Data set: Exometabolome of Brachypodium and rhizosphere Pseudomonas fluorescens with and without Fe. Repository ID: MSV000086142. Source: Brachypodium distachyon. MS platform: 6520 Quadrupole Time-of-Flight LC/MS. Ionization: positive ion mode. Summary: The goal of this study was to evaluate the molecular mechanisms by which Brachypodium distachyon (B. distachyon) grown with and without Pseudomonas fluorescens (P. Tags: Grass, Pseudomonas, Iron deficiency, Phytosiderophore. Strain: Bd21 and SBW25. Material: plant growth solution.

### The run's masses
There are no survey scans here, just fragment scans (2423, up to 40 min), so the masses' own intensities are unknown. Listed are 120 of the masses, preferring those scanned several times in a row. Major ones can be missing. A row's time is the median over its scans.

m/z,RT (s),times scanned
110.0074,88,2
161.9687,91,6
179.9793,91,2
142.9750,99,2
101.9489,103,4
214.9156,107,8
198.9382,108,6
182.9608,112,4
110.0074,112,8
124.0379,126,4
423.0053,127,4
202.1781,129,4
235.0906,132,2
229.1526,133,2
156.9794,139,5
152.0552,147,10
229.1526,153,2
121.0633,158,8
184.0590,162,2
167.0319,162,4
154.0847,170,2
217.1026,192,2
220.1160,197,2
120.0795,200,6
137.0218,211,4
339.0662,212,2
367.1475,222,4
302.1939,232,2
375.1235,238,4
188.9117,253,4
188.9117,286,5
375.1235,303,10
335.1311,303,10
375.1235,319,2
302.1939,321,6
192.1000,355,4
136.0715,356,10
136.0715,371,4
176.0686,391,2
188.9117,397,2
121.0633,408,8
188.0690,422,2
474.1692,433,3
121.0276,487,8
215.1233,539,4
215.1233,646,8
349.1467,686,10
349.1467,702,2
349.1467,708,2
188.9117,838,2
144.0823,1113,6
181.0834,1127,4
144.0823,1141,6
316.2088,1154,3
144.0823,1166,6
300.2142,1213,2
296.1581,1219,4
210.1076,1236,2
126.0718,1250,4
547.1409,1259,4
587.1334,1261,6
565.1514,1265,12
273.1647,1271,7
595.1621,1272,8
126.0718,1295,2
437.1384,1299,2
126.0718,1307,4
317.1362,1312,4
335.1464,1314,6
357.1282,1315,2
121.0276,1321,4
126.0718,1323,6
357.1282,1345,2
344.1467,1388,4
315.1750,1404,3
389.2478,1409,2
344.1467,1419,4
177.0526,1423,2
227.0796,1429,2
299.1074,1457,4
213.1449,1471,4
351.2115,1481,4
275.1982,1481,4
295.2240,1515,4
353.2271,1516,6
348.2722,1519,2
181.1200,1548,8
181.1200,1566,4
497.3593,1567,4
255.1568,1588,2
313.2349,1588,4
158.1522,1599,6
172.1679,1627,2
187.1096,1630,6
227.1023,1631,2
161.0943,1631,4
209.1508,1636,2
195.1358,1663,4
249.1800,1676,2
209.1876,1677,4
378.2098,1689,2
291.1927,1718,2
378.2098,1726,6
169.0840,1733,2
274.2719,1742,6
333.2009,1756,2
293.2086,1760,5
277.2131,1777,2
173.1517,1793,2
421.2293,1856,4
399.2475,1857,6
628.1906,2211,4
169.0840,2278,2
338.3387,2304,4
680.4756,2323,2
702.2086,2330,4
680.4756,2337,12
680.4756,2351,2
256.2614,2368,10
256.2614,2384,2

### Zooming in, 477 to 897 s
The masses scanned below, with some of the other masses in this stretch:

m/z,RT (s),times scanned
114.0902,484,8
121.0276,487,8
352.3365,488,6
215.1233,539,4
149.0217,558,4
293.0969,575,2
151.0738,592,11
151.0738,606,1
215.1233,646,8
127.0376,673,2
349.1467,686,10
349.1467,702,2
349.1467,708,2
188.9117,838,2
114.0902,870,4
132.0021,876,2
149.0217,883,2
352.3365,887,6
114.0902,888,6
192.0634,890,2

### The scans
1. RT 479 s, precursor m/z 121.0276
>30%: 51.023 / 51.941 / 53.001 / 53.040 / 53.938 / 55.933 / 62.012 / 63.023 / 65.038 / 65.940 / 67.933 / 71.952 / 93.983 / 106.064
Likely formula C7H4O2 ([M+H]+, ion C7H5O2+). Some main peaks are unassigned, so the spectrum may be mixed.

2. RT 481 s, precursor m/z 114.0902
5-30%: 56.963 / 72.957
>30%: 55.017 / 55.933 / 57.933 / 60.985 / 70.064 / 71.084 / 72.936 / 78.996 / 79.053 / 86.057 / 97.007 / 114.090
Likely formula C6H11NO ([M+H]+, ion C6H12NO+). Some main peaks are unassigned, so the spectrum may be mixed.

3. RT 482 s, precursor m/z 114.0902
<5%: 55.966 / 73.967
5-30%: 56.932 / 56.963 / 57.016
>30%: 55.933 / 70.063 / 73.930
Best ion formula, uncertain: C6H12NO+. Some main peaks are unassigned, so the spectrum may be mixed.

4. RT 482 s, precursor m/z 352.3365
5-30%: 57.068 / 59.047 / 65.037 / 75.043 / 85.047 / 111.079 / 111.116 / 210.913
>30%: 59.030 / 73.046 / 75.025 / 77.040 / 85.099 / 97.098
By mass alone: 111.116 C8H15+, 75.043 C3H7O2+. No confident formula. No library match.

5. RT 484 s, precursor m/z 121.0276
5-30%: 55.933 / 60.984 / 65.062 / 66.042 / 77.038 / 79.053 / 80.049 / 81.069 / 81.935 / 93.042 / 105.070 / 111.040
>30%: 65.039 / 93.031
Likely formula C7H4O2 ([M+H]+, ion C7H5O2+). Some main peaks are unassigned, so the spectrum may be mixed.

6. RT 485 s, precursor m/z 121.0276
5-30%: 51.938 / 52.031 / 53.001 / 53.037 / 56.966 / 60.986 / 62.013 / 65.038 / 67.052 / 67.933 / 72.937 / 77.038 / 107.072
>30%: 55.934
Best ion formula, uncertain: C7H5O2+. Some main peaks are unassigned, so the spectrum may be mixed.

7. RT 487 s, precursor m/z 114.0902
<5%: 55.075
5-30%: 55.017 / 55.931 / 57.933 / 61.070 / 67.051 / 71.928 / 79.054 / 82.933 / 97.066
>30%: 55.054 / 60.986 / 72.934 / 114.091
Composition C6H12NO+; not identified further.

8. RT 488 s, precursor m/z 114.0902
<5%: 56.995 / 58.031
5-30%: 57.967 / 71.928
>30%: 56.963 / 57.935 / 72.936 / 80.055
Composition C6H12NO+; not identified further. A better scan would help confirm this. Some main peaks are unassigned, so the spectrum may be mixed.

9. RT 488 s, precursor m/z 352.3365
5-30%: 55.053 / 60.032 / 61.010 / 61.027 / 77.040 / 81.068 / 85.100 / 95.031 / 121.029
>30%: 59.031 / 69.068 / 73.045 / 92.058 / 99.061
By mass alone: 85.100 C6H13+, 81.068 C6H9+, 61.027 C2H5O2+, 55.053 C4H7+. No confident formula. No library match.

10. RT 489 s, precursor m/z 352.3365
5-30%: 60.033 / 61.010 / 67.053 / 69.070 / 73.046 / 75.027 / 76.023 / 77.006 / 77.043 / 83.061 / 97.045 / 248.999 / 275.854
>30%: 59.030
By mass alone: 83.061 C4H7N2+, 69.070 C5H9+. No confident formula. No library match.

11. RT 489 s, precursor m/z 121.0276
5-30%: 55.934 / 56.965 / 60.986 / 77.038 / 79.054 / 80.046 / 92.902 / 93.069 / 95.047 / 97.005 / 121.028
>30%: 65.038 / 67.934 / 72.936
Best ion formula, uncertain: C7H5O2+. Some main peaks are unassigned, so the spectrum may be mixed.

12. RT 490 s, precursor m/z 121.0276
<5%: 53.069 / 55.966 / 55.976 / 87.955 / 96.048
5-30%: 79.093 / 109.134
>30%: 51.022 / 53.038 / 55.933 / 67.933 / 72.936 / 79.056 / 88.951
Best ion formula, uncertain: C7H5O2+. Some main peaks are unassigned, so the spectrum may be mixed.

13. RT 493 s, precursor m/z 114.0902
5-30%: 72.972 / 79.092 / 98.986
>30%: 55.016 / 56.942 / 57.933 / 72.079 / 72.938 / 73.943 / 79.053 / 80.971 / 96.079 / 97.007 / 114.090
Likely formula C6H11NO ([M+H]+, ion C6H12NO+). Some main peaks are unassigned, so the spectrum may be mixed.

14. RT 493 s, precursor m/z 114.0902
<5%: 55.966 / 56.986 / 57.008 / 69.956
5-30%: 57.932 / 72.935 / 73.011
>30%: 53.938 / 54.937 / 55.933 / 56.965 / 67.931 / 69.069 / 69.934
Best ion formula, uncertain: C6H12NO+. Some main peaks are unassigned, so the spectrum may be mixed.

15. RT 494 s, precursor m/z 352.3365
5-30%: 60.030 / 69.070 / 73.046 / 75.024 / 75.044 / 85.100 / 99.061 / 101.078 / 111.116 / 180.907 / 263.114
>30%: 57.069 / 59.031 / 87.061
By mass alone: 111.116 C8H15+, 85.100 C6H13+, 75.044 C3H7O2+, 69.070 C5H9+, 57.069 C4H9+. No confident formula. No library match.

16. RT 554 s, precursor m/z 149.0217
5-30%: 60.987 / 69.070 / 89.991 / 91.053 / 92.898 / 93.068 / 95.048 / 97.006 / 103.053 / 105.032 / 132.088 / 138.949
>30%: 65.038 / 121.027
Composition C8H5O3+; not identified further. (p = 0.99).
Fragment ions: 65.038: C5H5+ loss of C3O3 | 105.032: C7H5O+ loss of CO2 | 121.027: C7H5O2+ loss of CO

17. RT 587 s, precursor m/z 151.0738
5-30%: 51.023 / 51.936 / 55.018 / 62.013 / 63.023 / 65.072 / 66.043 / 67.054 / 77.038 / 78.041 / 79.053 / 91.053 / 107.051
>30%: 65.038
Composition C9H11O2+; not identified further. (p = 0.94).
Fragment ions: 51.023: C4H3+ | 55.018: C3H3O+ loss of C6H8O | 63.023: C5H3+ loss of C4H8O2 | 65.038: C5H5+ loss of C4H6O2 | 67.054: C5H7+ loss of C4H4O2 | 77.038: C6H5+ loss of C3H6O2 | 79.053: C6H7+ loss of C3H4O2 | 91.053: C7H7+ loss of C2H4O2

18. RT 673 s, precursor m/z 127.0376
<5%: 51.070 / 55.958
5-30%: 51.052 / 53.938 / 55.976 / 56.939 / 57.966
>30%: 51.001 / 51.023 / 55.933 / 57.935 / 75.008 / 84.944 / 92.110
Best ion formula, uncertain: C6H7O3+. Some main peaks are unassigned, so the spectrum may be mixed.

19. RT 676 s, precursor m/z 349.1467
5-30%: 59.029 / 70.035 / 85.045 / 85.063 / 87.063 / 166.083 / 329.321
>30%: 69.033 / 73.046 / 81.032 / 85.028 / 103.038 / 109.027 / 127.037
Best ion formula, uncertain: C15H25O9+. (p = 0.78).
Possible structures (probability): (3,4-diacetyloxy-5-ethoxy-6-methoxyoxan-2-yl)methyl acetate, CCOC1C(OC)OC(COC(C)=O)C(OC(C)=O)C1OC(C)=O as [M+H]+ 6% | CCCOC1OC(COC(C)=O)C(OC(C)=O)C(OC(C)=O)C1O as [M+H]+ 5% | CC(C)OC1OC(COC(=O)CC(C)(O)CC(=O)O)C(O)C(O)C1O as [M+H-H2O]+ 5% | something else 84%
Fragment ions: 69.033: C4H5O+ | 85.028: C4H5O2+ | 85.063: C5H9O+ | 103.038: C4H7O3+ | 109.027: C6H5O2+ | 127.037: C6H7O3+

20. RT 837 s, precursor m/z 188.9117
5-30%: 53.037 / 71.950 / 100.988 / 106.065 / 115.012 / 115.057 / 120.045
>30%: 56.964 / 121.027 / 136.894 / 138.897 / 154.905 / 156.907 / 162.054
Reads as inorganic or metal-containing ion. (p = 0.80)

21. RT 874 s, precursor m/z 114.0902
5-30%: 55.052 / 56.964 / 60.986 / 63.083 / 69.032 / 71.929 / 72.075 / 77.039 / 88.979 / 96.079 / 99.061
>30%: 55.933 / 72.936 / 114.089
Likely formula C6H11NO ([M+H]+, ion C6H12NO+). Some main peaks are unassigned, so the spectrum may be mixed.

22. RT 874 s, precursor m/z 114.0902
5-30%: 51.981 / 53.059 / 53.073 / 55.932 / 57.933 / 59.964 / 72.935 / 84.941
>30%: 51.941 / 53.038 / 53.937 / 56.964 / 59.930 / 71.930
Composition C6H12NO+; not identified further. Some main peaks are unassigned, so the spectrum may be mixed.

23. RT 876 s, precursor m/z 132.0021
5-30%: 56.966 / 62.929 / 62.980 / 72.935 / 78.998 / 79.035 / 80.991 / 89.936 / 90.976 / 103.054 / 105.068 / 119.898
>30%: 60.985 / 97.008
Reads as inorganic or metal-containing ion. A better scan would help confirm this. (p = 0.78)

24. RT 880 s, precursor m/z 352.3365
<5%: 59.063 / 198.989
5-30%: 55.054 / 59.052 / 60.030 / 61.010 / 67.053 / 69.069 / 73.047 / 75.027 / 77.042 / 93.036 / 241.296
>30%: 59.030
By mass alone: 69.069 C5H9+, 55.054 C4H7+. No confident formula. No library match.

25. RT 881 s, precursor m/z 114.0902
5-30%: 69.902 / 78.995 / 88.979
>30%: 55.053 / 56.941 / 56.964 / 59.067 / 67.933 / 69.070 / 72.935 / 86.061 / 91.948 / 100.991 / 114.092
Best ion formula, uncertain: C6H12NO+. Some main peaks are unassigned, so the spectrum may be mixed.

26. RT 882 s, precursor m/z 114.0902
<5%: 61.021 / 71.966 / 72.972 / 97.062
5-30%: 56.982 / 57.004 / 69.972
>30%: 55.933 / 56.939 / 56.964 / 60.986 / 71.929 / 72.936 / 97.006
Reads as inorganic or metal-containing ion. (p = 0.80)

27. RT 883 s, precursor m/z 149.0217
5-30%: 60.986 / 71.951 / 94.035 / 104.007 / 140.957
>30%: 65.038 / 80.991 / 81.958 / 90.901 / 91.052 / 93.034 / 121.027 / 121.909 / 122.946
Composition C8H5O3+; not identified further. Some main peaks are unassigned, so the spectrum may be mixed.

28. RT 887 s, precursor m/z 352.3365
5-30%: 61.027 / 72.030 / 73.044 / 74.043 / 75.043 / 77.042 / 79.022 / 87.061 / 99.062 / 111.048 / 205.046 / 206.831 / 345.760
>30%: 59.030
By mass alone: 75.043 C3H7O2+, 61.027 C2H5O2+. No confident formula. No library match.

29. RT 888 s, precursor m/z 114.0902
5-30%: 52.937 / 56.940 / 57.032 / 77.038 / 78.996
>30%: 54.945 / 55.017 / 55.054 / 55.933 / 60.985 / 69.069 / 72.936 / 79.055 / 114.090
Composition C6H12NO+; not identified further. A better scan would help confirm this. Some main peaks are unassigned, so the spectrum may be mixed.

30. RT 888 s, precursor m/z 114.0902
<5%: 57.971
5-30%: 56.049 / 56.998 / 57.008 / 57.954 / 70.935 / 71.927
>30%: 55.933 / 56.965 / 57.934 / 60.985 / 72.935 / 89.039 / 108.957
Reads as inorganic or metal-containing ion. (p = 0.80)

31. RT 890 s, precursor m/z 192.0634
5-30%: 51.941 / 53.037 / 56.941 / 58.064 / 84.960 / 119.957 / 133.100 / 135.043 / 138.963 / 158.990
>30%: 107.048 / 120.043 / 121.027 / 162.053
Likely formula C10H9NO3 ([M+H]+, ion C10H10NO3+). (p = 0.79).
Possible structures for C10H9NO3 [M+H]+ (probability): 4-[5-(hydroxymethyl)-1,3-oxazol-2-yl]phenol, OCc1cnc(-c2ccc(O)cc2)o1 10% | 3-[5-(hydroxymethyl)-1,3-oxazol-2-yl]phenol, OCc1cnc(-c2cccc(O)c2)o1 3% | something else 87%
Fragment ions: 53.037: C4H5+ | 107.048: C7H7O+ loss of C3H3NO2 | 120.043: C7H6NO+ loss of C3H4O2 | 121.027: C7H5O2+ loss of C3H5NO | 135.043: C8H7O2+ loss of C2H3NO | 162.053: C9H8NO2+ loss of CH2O

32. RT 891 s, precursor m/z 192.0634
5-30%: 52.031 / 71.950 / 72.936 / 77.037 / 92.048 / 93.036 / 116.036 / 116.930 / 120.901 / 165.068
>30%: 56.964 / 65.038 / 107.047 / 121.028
Likely formula C10H9NO3 ([M+H]+, ion C10H10NO3+). (p = 0.78).
Fragment ions: 65.038: C5H5+ | 77.037: C6H5+ | 92.048: C6H6N+ | 121.028: C7H5O2+ loss of C3H5NO

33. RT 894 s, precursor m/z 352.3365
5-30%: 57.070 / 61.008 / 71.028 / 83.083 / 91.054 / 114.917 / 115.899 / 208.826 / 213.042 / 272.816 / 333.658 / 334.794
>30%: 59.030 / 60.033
By mass alone: 91.054 C7H7+, 57.070 C4H9+. No confident formula. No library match.

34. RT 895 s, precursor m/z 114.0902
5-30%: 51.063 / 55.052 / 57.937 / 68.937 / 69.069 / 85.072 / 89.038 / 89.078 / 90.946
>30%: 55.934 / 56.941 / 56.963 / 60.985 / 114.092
Reads as inorganic or metal-containing ion. (p = 0.80)

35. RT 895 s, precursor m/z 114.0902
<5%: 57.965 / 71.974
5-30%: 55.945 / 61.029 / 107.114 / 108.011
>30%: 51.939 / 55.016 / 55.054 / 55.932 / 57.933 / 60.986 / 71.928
Best ion formula, uncertain: C6H12NO+. Some main peaks are unassigned, so the spectrum may be mixed.

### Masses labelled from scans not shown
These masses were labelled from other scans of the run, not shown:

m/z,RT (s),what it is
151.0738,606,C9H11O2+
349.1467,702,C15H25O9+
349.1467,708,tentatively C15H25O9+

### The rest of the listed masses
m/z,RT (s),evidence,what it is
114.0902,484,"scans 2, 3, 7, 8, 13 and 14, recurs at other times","probably C6H11NO [M+H]+ (the spectrum may be mixed) (perhaps background, or a peak's tail)"
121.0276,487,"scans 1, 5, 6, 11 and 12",probably C7H4O2 [M+H]+ (the spectrum may be mixed)
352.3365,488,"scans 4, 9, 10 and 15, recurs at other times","unassigned (perhaps background, or a peak's tail)"
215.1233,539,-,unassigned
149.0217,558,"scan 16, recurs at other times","C8H5O3+ (perhaps background, or a peak's tail)"
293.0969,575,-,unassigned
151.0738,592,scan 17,C9H11O2+
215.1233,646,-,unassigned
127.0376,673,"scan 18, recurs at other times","tentatively C6H7O3+ (the spectrum may be mixed) (perhaps background, or a peak's tail)"
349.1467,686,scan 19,tentatively C15H25O9+
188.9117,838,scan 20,probably an inorganic or metal-containing ion
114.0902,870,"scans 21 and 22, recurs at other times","probably C6H11NO [M+H]+ (the spectrum may be mixed) (perhaps background, or a peak's tail)"
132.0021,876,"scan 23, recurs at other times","probably an inorganic or metal-containing ion (perhaps background, or a peak's tail)"
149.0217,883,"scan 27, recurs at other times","probably C8H5O3+ (the spectrum may be mixed) (perhaps background, or a peak's tail)"
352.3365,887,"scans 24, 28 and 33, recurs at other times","unassigned (perhaps background, or a peak's tail)"
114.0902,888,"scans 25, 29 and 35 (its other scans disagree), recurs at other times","tentatively C6H12NO+ (the spectrum may be mixed) (perhaps background, or a peak's tail)"
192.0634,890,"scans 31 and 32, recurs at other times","probably C10H9NO3 [M+H]+ (perhaps background, or a peak's tail)"